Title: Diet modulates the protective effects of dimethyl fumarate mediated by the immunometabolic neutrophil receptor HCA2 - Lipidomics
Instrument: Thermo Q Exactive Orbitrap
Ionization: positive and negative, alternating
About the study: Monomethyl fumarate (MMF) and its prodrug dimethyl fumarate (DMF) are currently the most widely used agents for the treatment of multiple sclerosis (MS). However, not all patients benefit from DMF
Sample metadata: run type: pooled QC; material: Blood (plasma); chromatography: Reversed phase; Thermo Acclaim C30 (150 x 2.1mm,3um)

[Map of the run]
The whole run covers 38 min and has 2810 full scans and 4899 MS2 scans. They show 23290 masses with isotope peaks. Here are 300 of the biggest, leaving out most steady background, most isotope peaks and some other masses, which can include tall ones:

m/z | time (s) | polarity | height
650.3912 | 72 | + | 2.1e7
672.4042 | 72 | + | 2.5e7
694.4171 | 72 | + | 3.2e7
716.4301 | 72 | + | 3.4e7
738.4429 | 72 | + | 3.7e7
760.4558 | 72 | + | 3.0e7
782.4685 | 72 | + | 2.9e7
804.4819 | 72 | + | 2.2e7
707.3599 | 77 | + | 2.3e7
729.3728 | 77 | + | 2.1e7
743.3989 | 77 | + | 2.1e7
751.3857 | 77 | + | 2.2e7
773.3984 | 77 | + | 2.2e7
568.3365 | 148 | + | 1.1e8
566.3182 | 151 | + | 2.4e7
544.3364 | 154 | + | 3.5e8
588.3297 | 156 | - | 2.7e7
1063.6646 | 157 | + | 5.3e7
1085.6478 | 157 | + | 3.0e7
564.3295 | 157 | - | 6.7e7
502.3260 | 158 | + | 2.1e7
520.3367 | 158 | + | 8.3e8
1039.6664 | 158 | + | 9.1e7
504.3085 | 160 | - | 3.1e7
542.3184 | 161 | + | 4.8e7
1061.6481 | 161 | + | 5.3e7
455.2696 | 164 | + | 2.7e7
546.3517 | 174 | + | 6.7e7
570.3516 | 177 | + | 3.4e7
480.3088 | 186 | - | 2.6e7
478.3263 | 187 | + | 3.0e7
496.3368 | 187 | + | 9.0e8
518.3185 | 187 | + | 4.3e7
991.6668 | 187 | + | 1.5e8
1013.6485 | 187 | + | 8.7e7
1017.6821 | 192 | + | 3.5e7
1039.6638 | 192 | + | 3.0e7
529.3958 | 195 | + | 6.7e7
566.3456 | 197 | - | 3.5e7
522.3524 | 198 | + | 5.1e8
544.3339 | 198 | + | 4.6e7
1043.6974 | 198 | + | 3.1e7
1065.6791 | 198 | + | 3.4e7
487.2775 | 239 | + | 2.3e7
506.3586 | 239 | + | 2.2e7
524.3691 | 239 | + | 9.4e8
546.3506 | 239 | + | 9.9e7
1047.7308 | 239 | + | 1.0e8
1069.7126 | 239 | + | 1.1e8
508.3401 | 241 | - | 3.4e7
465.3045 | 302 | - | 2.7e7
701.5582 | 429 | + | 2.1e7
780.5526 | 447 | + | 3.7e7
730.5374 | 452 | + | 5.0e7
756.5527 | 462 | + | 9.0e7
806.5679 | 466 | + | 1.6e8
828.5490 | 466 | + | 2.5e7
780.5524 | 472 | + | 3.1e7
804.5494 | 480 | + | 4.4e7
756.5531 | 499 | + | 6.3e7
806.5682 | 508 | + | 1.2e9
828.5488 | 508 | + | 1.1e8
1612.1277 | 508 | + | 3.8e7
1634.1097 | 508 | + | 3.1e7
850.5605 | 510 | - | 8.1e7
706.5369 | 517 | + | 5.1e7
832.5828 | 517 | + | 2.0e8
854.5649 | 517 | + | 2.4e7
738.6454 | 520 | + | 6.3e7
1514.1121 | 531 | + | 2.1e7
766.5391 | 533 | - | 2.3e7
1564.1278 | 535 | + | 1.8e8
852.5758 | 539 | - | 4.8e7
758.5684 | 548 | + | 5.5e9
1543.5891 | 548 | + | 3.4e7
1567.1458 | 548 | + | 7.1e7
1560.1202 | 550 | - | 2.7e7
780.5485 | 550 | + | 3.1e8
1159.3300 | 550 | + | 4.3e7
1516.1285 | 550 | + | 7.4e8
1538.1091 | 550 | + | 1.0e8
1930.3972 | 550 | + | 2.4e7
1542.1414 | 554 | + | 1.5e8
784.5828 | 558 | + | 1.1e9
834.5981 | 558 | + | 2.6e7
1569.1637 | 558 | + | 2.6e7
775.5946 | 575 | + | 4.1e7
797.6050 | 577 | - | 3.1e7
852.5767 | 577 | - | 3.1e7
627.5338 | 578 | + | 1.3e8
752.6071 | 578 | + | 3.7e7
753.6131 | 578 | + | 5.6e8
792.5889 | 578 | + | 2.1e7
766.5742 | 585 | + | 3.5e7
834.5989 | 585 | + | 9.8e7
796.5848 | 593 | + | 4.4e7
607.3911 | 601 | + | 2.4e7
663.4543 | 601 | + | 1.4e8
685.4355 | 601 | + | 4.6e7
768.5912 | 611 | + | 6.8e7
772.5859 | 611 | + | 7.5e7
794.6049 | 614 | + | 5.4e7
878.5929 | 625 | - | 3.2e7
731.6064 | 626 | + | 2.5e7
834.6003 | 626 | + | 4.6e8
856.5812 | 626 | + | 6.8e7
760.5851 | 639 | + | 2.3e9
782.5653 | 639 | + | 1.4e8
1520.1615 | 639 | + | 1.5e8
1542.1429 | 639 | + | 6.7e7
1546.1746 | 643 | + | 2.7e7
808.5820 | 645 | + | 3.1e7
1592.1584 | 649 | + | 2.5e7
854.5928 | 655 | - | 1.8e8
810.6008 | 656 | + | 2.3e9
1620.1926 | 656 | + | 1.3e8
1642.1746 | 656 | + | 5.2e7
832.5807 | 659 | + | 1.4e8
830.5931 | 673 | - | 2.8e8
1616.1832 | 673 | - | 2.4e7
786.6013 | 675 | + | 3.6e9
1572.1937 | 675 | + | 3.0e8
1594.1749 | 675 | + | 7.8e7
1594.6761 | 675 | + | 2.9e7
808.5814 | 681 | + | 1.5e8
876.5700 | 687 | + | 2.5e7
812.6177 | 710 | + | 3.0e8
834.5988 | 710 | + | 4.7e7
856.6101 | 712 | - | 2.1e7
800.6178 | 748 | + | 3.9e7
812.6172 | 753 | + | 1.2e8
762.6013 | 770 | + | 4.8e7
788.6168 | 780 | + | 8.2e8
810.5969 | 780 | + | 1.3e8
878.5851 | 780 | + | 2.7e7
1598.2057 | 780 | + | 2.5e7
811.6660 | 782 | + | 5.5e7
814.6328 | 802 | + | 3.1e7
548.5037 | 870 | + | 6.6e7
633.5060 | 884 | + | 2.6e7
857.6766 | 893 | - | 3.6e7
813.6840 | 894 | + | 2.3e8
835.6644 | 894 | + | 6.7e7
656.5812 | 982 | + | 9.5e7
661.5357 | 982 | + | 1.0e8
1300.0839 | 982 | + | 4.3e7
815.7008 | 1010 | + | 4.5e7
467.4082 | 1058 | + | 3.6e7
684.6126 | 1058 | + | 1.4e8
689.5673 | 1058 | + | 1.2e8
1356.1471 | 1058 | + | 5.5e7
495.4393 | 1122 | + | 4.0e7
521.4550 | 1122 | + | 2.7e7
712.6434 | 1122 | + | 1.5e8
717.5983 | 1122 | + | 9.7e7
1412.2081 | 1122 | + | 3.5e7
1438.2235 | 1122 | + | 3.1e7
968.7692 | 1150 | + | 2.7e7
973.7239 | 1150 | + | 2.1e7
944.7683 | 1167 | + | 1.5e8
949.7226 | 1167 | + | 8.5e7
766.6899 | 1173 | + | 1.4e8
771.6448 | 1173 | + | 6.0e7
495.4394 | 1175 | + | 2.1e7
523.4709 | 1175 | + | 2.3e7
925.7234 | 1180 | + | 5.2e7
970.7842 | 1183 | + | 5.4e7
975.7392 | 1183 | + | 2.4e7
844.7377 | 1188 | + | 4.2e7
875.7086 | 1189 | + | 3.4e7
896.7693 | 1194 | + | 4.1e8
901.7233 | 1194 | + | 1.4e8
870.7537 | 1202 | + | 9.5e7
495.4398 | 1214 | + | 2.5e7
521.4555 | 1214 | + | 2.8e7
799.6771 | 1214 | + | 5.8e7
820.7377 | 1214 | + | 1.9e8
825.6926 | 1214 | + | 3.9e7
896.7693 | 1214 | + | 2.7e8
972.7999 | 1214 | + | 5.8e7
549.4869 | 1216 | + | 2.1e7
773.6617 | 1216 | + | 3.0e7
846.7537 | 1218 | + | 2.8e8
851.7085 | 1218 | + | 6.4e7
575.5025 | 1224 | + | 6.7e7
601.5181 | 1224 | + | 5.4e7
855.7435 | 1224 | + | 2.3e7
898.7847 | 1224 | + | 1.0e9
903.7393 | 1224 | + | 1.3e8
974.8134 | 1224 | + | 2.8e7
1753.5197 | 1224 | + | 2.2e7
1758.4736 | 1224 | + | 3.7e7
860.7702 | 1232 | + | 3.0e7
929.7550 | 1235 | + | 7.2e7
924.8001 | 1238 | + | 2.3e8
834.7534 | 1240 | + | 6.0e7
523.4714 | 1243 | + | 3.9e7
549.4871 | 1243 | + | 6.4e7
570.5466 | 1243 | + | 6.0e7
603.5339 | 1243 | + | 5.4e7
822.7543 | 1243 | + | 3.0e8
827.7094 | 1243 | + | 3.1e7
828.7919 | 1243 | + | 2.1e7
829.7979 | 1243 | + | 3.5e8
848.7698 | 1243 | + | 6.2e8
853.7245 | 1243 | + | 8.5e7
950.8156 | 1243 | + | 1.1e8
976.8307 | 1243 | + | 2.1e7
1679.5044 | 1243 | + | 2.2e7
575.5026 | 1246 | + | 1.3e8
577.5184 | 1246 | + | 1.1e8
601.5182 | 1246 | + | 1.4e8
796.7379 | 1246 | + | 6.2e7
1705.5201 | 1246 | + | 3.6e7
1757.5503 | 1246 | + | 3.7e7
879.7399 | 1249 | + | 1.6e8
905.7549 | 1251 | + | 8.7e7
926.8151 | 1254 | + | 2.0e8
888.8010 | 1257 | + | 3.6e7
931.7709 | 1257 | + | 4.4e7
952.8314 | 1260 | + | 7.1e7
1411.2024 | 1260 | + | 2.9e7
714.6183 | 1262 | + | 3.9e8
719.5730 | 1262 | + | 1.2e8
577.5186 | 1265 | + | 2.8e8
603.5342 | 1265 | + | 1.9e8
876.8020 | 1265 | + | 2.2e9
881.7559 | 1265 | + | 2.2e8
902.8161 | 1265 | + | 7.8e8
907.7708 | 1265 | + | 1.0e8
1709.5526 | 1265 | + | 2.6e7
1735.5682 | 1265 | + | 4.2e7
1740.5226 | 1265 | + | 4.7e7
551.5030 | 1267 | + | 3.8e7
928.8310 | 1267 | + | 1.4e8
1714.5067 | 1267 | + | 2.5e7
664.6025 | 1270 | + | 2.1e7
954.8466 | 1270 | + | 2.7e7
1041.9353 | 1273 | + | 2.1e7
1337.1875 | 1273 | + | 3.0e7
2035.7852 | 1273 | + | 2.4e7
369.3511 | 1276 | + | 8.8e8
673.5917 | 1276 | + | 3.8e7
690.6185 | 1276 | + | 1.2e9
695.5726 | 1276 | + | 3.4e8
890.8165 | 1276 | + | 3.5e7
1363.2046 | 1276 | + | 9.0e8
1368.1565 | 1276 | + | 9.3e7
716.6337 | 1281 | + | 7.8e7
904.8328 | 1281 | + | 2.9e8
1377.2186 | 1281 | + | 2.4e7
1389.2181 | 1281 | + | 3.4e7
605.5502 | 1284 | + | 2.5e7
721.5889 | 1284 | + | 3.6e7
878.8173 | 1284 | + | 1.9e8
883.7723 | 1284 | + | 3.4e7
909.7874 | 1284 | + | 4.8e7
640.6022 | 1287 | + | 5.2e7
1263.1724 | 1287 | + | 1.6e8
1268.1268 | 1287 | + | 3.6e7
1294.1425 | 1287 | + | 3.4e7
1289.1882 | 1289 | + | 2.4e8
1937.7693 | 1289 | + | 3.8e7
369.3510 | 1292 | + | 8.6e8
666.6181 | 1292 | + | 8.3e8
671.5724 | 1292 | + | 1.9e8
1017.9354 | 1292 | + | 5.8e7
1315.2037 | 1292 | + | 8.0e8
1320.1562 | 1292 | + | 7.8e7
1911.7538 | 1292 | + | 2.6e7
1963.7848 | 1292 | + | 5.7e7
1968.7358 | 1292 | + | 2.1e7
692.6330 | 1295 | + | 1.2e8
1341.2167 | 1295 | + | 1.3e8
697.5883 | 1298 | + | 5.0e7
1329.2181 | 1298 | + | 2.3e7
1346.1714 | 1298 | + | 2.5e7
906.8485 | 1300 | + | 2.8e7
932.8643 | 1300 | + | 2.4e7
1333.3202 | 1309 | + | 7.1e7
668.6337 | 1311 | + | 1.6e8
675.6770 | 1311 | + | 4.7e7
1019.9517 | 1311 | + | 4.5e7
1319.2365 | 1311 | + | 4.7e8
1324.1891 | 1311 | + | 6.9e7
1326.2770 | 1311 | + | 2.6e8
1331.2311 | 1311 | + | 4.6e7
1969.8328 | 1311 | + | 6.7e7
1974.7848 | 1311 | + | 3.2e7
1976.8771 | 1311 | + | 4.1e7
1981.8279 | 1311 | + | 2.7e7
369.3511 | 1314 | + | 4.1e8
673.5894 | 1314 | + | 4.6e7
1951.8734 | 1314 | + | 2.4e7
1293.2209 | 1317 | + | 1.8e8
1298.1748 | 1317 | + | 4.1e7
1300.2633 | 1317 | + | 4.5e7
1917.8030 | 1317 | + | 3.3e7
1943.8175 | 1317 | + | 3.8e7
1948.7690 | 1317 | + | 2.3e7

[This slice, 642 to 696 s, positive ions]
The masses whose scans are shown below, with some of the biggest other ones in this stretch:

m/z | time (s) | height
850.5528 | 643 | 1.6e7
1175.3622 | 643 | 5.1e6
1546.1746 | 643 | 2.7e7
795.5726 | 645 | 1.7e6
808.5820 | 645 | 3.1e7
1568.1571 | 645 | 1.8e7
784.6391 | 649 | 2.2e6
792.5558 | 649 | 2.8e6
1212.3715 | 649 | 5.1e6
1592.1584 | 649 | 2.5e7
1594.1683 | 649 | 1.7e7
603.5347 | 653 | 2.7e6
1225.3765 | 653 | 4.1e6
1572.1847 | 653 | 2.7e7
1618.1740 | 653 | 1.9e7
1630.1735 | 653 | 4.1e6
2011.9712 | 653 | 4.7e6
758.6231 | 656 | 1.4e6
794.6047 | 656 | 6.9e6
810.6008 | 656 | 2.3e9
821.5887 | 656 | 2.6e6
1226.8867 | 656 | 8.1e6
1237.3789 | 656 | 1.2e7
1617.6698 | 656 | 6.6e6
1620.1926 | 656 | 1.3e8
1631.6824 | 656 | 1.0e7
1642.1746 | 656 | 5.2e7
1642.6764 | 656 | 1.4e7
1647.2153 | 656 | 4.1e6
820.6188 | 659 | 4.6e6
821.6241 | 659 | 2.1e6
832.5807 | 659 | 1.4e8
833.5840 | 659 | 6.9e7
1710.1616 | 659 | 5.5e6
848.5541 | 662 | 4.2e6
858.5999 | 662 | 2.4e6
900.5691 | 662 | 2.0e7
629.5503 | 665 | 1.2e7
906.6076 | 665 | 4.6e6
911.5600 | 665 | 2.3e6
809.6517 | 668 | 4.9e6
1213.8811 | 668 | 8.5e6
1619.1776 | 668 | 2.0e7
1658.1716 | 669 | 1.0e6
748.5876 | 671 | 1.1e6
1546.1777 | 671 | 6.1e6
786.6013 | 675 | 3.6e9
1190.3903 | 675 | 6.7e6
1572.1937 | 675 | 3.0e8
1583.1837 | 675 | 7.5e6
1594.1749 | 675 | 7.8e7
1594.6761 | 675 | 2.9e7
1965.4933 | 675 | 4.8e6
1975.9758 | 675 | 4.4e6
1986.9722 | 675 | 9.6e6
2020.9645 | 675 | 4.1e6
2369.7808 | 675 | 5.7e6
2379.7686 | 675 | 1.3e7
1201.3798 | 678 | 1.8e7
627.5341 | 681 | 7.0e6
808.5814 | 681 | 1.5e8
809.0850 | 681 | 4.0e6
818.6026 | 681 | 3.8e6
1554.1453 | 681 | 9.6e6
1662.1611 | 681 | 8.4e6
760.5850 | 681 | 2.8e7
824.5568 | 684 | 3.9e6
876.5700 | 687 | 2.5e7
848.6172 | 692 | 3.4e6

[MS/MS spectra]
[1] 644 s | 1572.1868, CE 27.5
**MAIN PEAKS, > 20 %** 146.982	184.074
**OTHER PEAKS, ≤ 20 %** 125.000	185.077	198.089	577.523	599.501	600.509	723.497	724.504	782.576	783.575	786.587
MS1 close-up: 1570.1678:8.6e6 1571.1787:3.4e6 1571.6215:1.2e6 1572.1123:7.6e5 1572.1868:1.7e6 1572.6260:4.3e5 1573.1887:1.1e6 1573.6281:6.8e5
Tentatively the lipid PC 36:2 (C44H84NO8P, [2M+H]+). Another ion of the same compound would help confirm this.
Peak formulas, by exact mass: m/z 184.074 C5H15NO4P+

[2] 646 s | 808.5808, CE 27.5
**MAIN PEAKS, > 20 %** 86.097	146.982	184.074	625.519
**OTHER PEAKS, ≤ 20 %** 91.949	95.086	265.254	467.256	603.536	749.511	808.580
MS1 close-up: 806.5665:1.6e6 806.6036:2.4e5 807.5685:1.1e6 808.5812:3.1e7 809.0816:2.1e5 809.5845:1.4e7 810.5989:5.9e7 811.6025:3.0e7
Tentative composition C44H84NNaO8P+. Likely class: Glycerophospholipids.
Peak formulas, by exact mass: m/z 808.580 precursor | m/z 749.511 C41H75NaO8P+ (C3H9N lost) | m/z 467.256 C23H41NaO6P+ | m/z 146.982 C2H5NaO4P+ | m/z 86.097 C5H12N+

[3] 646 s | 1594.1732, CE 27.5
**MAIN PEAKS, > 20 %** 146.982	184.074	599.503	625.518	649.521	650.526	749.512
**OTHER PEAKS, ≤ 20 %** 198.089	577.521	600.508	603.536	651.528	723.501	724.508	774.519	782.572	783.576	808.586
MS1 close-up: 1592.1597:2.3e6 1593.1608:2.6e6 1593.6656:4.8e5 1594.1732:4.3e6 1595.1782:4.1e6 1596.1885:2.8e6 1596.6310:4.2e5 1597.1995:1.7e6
Appears at about the same time as scan 1, and together they fit one molecule, C44H84NO8P, as [2M+H]+ there and [2M+Na]+ here. So this ion is probably C88H168N2NaO16P2+.

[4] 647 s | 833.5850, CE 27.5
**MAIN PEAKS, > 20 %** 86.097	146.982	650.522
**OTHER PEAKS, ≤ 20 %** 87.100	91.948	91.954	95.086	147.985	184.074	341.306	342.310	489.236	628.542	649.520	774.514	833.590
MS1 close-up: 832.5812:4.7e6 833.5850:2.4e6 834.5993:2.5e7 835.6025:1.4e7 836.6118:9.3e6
Likely the lipid PC 38:4 (C46H84NO8P, [M+Na]+). What was isolated is the M+1 isotope of that ion.

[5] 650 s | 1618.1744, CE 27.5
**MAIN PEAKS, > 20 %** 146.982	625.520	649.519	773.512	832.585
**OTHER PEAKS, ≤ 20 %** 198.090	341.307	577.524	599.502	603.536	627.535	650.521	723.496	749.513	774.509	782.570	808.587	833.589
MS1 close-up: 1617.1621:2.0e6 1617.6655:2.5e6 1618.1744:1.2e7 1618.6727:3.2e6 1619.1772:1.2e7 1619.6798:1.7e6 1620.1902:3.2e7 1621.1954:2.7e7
Composition C90H168N2NaO16P2+; not identified further. Another ion of the same compound would help confirm this. Much of the strong signal is not assigned to this ion.

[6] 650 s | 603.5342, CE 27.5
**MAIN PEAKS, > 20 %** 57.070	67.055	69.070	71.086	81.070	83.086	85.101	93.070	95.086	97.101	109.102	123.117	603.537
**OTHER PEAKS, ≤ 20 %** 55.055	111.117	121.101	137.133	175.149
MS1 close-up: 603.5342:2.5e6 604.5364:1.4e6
C39H71O4+; most likely C39H72O5 as [M+H-H2O]+. No structure assigned. Likely class: Glycerolipids.
Peak formulas, by exact mass: m/z 603.537 precursor | m/z 175.149 C13H19+ | m/z 137.133 C10H17+ | m/z 123.117 C9H15+ | m/z 121.101 C9H13+ | m/z 111.117 C8H15+ | m/z 109.102 C8H13+ | m/z 97.101 C7H13+ | m/z 95.086 C7H11+ | m/z 93.070 C7H9+ | m/z 85.101 C6H13+ | m/z 83.086 C6H11+ | m/z 81.070 C6H9+ | m/z 71.086 C5H11+ | m/z 69.070 C5H9+ | m/z 67.055 C5H7+ | m/z 57.070 C4H9+ | m/z 55.055 C4H7+

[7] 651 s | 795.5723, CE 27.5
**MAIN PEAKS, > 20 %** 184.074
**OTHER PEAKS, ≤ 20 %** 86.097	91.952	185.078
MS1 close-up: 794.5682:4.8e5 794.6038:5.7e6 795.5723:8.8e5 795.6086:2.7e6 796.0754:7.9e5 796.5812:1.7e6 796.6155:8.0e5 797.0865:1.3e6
Tentative composition C45H81NO8P+. The spectrum may be mixed.

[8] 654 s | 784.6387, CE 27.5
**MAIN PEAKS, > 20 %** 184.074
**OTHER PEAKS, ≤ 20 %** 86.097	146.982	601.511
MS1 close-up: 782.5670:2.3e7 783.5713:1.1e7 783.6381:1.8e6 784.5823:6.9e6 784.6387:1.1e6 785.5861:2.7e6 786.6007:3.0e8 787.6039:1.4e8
Likely the lipid SM 40:3;O2 (C45H87N2O6P, [M+H]+). What was isolated is the M+1 isotope of that ion. The spectrum may be mixed.

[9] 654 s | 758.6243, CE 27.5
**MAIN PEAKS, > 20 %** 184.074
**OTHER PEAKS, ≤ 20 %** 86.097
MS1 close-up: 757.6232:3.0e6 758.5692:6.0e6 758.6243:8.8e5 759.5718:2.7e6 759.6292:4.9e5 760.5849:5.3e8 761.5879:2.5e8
[M+H]+ of SM 38:2;O2, C43H85N2O6P. What was isolated is the M+1 isotope of that ion. The spectrum may be mixed.

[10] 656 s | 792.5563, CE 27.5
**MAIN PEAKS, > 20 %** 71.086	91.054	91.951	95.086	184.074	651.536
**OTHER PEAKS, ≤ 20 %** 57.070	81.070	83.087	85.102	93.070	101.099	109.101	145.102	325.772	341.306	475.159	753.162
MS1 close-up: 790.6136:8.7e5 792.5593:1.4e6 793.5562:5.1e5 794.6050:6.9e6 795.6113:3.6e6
Tentative composition C45H79NO8P+. Likely class: Glycerophospholipids. A better scan would help confirm this.
Peak formulas, by exact mass: m/z 651.536 C43H71O4+ | m/z 341.306 C21H41O3+ | m/z 184.074 C5H15NO4P+ | m/z 145.102 C11H13+ | m/z 109.101 C8H13+ | m/z 95.086 C7H11+ | m/z 93.070 C7H9+ | m/z 91.054 C7H7+ | m/z 85.102 C6H13+ | m/z 83.087 C6H11+ | m/z 81.070 C6H9+ | m/z 71.086 C5H11+ | m/z 57.070 C4H9+

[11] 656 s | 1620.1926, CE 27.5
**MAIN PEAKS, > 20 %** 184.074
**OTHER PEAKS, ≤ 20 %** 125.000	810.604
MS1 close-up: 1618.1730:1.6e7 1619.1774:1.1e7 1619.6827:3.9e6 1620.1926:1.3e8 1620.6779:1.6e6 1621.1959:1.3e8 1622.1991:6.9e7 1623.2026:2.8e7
[2M+H]+ of PC 38:4, C46H84NO8P. Another ion of the same compound would help confirm this.
Peak formulas, by exact mass: m/z 184.074 C5H15NO4P+

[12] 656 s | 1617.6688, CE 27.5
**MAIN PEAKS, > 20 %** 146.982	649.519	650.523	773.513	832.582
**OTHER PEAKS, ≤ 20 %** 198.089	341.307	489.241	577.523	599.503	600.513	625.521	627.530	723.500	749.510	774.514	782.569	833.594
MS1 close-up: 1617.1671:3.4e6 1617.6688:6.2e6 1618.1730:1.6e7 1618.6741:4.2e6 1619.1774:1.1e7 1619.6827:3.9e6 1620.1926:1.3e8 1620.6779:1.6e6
Likely multiply charged ion. Another ion of the same compound would help confirm this.

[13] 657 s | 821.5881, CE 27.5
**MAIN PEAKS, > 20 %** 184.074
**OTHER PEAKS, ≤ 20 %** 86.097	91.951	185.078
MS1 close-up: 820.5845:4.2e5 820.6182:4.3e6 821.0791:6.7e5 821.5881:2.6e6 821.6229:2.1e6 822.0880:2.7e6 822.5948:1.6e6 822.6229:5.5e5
Tentative composition C47H83NO8P+. The spectrum may be mixed.

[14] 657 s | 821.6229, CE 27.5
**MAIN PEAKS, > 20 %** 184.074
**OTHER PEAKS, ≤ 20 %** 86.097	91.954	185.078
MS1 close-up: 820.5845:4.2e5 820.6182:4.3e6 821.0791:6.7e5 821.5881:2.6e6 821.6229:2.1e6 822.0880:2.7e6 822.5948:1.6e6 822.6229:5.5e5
Likely the lipid PC O-40:6 (C48H86NO7P, [M+H]+). What was isolated is the M+1 isotope of that ion. The spectrum may be mixed.

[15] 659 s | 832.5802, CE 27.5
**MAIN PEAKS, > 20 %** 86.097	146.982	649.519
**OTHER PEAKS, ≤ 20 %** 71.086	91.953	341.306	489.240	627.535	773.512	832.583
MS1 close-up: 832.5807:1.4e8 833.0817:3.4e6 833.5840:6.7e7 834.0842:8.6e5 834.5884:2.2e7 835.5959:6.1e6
C46H84NNaO8P+; most likely C46H84NO8P as [M+Na]+. No structure assigned. Likely class: Glycerophospholipids.
Peak formulas, by exact mass: m/z 832.583 precursor | m/z 773.512 C43H75NaO8P+ (C3H9N lost) | m/z 489.240 C25H39NaO6P+ | m/z 341.306 C21H41O3+ | m/z 146.982 C2H5NaO4P+ | m/z 86.097 C5H12N+

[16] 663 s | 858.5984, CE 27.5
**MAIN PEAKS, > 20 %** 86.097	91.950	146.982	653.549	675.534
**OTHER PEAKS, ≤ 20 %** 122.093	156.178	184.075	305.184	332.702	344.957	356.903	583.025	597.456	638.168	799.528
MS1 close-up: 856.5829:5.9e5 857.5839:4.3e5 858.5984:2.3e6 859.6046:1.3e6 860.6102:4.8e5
C50H85NO8P+; most likely C50H84NO8P as [M+H]+. No structure assigned. A better scan would help confirm this.
Peak formulas, by exact mass: m/z 799.528 C47H76O8P+ (C3H9N lost) | m/z 597.456 C38H61O5+ | m/z 184.075 C5H15NO4P+ | m/z 86.097 C5H12N+

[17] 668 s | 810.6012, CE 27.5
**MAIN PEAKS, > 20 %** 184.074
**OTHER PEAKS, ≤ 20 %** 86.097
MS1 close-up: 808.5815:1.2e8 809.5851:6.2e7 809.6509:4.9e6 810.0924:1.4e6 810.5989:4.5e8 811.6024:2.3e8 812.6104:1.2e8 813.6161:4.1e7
Comes out with scan 11, and the two masses fit one molecule, C46H84NO8P, as [2M+H]+ there and [M+H]+ here. Lipid: PC 38:4 (C46H84NO8P, [M+H]+).
Peak formulas, by exact mass: m/z 184.074 C5H15NO4P+

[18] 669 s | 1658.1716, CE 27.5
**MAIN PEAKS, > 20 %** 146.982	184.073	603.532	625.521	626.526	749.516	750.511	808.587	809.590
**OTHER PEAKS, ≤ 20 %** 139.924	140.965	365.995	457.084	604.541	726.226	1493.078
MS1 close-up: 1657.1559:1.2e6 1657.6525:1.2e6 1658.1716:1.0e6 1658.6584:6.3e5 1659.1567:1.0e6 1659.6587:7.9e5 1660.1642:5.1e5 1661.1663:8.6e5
Tentative composition C96H168N2NaO14P2+. Another ion of the same compound would help confirm this. Much of the strong signal is not assigned to this ion.

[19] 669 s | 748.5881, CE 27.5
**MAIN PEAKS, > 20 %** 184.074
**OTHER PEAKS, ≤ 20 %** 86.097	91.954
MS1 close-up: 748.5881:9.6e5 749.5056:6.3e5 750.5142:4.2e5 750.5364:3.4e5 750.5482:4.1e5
Lipid: PC 33:0 (C41H82NO8P, [M+H]+).
Peak formulas, by exact mass: m/z 184.074 C5H15NO4P+ | m/z 86.097 C5H12N+

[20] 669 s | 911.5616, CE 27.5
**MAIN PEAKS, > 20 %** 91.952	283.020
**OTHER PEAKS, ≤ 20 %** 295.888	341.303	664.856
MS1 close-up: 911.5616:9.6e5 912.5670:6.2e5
Tentative composition C47H85NaO13P+.

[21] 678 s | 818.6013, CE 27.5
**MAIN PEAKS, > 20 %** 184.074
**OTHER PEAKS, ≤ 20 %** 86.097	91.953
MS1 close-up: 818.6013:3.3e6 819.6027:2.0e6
Lipid: PC O-40:7 (C48H84NO7P, [M+H]+).
Peak formulas, by exact mass: m/z 184.074 C5H15NO4P+ | m/z 86.097 C5H12N+

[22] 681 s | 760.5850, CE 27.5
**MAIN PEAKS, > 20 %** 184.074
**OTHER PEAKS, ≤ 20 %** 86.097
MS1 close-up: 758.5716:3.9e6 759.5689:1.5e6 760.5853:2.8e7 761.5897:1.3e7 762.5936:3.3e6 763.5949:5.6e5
C42H83NO8P+; most likely C42H82NO8P as [M+H]+. No structure assigned. Likely class: Glycerophospholipids.
Peak formulas, by exact mass: m/z 184.074 C5H15NO4P+

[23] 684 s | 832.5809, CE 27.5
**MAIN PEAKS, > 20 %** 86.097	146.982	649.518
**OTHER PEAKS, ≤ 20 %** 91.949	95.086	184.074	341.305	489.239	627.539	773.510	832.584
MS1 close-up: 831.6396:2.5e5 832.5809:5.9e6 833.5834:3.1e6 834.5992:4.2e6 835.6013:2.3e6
Composition C46H84NNaO8P+; not identified further. Likely class: Glycerophospholipids.
Peak formulas, by exact mass: m/z 832.584 precursor | m/z 773.510 C43H75NaO8P+ (C3H9N lost) | m/z 489.239 C25H39NaO6P+ | m/z 341.305 C21H41O3+ | m/z 146.982 C2H5NaO4P+ | m/z 95.086 C7H11+ | m/z 86.097 C5H12N+

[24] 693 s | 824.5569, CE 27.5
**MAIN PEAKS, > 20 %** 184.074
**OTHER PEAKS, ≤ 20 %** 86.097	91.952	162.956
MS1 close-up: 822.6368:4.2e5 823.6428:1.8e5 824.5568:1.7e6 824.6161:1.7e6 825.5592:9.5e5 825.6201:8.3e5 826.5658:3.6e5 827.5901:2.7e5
[M+K]+ of PC 36:2, C44H84NO8P. Another ion of the same compound would help confirm this.
Peak formulas, by exact mass: m/z 162.956 C2H5KO4P+ | m/z 86.097 C5H12N+

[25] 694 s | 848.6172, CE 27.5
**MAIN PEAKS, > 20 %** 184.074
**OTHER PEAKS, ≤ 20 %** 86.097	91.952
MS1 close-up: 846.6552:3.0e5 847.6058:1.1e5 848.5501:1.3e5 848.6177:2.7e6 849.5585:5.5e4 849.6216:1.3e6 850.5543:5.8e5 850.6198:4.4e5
Composition C49H87NO8P+; not identified further. Likely class: Glycerophospholipids.
Peak formulas, by exact mass: m/z 184.074 C5H15NO4P+ | m/z 86.097 C5H12N+

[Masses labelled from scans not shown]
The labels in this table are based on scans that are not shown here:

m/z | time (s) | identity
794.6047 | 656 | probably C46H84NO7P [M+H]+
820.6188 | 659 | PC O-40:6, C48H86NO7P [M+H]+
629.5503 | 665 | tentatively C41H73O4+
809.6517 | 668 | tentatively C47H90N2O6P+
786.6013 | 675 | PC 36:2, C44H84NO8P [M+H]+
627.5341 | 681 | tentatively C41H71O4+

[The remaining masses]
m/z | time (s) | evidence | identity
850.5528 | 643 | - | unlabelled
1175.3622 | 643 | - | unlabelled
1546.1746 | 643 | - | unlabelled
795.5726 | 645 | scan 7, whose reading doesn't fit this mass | unlabelled
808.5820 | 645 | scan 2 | tentatively C44H84NNaO8P+
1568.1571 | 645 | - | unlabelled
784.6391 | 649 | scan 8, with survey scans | probably an isotope peak of 783.6356
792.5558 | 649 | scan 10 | tentatively C45H79NO8P+
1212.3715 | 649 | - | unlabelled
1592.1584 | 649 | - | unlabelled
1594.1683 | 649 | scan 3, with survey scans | probably an isotope peak of 1592.1584, and not the ion that its scan alone suggests
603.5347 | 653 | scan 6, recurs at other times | probably C39H72O5 [M+H-H2O]+ (perhaps background, or a peak's tail)
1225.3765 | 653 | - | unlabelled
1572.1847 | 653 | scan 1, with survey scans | probably an isotope peak of 1570.1761, and not the ion that its scan alone suggests
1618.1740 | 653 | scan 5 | probably C90H168N2NaO16P2+ (the spectrum may be mixed)
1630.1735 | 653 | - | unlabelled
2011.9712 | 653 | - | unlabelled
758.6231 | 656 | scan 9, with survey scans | probably an isotope peak of 757.6244
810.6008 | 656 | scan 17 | PC 38:4, C46H84NO8P [M+H]+
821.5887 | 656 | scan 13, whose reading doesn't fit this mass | unlabelled
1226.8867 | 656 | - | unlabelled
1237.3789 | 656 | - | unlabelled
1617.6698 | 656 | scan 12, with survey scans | probably an isotope peak of 1617.1653
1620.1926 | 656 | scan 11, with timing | probably [2M+H]+ of the molecule that gives 810.6008 (PC 38:4)
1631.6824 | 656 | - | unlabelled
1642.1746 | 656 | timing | probably [2M+Na]+ of the molecule that gives 810.6008 (PC 38:4)
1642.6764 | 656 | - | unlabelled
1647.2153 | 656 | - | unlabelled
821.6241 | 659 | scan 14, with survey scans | probably an isotope peak of 820.6188
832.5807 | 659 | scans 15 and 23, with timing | probably [M+Na]+ of the molecule that gives 810.6008 (PC 38:4)
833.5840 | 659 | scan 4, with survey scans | probably an isotope peak of 832.5807
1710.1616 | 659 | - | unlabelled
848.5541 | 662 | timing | probably [M+K]+ of the molecule that gives 810.6008 (PC 38:4)
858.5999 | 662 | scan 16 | probably C50H84NO8P [M+H]+
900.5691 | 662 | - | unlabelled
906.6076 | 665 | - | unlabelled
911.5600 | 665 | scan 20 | tentatively C47H85NaO13P+
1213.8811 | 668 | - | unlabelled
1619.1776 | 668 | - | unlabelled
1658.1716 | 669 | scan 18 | tentatively C96H168N2NaO14P2+ (the spectrum may be mixed)
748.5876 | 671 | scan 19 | PC 33:0, C41H82NO8P [M+H]+
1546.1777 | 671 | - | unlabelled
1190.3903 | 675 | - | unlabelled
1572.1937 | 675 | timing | probably [2M+H]+ of the molecule that gives 786.6013 (PC 36:2)
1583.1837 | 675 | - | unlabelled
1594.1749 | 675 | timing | probably [2M+Na]+ of the molecule that gives 786.6013 (PC 36:2)
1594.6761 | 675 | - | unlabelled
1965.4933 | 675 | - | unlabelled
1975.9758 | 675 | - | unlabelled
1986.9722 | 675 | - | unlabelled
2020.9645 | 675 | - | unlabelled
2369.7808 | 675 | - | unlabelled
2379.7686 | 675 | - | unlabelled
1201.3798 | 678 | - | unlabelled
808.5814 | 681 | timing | probably [M+Na]+ of the molecule that gives 824.5568 (likely PC 36:2)
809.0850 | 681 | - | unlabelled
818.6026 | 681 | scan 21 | PC O-40:7, C48H84NO7P [M+H]+
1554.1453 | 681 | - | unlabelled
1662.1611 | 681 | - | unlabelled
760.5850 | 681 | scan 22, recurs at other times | probably C42H82NO8P [M+H]+ (perhaps background, or a peak's tail)
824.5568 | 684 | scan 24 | likely PC 36:2, C44H84NO8P [M+K]+
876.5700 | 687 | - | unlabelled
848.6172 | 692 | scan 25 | C49H87NO8P+

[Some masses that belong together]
- At 656 s, 5 masses probably come from one molecule, PC 38:4 (C46H84NO8P): 810.6008 [M+H]+, 832.5807 [M+Na]+, 848.5541 [M+K]+, 1620.1926 [2M+H]+ and 1642.1746 [2M+Na]+.
- At 675 s, 3 masses probably come from one molecule, PC 36:2 (C44H84NO8P): 786.6013 [M+H]+, 1572.1937 [2M+H]+ and 1594.1749 [2M+Na]+.
- At 684 s, 2 masses probably come from one molecule, likely PC 36:2 (C44H84NO8P): 824.5568 [M+K]+ and 808.5814 [M+Na]+.